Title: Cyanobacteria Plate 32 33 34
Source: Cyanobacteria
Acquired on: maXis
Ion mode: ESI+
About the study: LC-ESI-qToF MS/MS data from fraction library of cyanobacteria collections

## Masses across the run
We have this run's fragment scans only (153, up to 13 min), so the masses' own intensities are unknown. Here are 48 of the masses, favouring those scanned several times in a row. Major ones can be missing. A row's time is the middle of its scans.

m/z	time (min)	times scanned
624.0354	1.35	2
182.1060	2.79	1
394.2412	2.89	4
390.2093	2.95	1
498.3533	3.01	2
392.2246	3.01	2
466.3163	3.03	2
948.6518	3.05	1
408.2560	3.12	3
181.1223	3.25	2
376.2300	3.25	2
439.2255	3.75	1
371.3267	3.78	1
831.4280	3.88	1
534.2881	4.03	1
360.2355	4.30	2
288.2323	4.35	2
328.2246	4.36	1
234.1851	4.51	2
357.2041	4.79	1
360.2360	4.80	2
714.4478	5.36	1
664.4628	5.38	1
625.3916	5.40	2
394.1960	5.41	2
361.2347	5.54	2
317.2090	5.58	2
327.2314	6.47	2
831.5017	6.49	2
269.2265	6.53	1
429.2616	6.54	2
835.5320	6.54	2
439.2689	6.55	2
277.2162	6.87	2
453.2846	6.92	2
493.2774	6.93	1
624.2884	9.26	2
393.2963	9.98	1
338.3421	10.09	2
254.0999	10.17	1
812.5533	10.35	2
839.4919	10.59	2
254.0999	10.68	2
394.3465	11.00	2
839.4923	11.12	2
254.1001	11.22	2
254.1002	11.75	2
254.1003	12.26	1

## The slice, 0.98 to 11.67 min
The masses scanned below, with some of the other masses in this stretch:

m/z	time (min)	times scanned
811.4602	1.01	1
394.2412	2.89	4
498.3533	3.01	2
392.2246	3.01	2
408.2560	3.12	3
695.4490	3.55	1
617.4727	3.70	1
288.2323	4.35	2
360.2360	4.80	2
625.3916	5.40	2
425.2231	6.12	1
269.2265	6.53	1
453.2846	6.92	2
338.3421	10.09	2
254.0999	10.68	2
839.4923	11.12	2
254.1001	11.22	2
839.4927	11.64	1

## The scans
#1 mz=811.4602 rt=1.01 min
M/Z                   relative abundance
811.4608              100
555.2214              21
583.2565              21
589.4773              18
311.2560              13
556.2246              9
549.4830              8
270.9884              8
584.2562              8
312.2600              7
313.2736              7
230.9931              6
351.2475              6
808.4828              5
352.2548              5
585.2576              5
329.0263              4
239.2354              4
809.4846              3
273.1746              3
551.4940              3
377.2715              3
Peaks explained: 555.2214 C28H36NaO10+, 329.0263 C14H10NaO8+, 313.2736 C19H37O3+. Tentative composition C44H68NaO12+.

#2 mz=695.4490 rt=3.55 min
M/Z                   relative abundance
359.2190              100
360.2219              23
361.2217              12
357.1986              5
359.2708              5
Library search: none. Tentative formulas, best first: C35H68O11P+ 0.13.

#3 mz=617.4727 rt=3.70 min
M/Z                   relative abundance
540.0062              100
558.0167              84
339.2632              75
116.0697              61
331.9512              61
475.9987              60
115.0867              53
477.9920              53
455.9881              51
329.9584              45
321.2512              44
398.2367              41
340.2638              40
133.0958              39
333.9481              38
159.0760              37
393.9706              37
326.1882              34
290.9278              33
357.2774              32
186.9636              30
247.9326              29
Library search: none. No formula scored well. Low-mass fragments fit 159.0760 C6H11N2O3+, 116.0697 C5H10NO2+, 115.0867 C5H11N2O+.

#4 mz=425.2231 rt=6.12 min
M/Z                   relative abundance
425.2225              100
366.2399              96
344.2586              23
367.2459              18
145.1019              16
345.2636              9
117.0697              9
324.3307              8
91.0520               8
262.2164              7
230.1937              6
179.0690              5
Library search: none. No formula scored well. Low-mass fragments fit 145.1019 C11H13+, 117.0697 C9H9+.

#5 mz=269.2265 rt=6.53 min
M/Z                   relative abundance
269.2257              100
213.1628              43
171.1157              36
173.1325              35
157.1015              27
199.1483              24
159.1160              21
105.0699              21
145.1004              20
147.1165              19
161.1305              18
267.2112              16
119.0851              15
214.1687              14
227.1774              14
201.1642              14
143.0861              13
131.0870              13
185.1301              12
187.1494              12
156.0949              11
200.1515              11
Assigned ions: 213.1628 C16H21+, 173.1325 C13H17+, 171.1157 C13H15+. Tentative composition C20H29+. Confidence 0.84.

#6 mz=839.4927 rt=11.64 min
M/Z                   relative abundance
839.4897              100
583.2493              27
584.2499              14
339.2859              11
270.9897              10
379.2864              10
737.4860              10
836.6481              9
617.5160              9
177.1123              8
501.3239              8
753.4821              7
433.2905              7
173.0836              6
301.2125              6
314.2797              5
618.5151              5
Assigned ions: 583.2493 C30H40NaO10+, 339.2859 C19H40NaO3+. Tentative composition C46H72NaO12+. Confidence 0.66.

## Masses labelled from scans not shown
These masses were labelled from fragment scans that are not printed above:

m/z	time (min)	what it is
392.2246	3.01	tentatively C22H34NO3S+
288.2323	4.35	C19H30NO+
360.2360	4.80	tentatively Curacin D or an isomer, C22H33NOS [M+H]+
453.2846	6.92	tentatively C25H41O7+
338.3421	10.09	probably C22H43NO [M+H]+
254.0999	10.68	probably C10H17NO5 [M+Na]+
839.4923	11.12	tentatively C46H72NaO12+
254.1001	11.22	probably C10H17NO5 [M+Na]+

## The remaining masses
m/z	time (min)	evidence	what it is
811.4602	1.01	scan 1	tentatively C44H68NaO12+
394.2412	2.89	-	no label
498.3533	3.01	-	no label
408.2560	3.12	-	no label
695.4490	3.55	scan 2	no label
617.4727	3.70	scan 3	no label
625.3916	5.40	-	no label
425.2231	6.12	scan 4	no label
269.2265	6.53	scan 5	tentatively C20H29+
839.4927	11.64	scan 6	tentatively C46H72NaO12+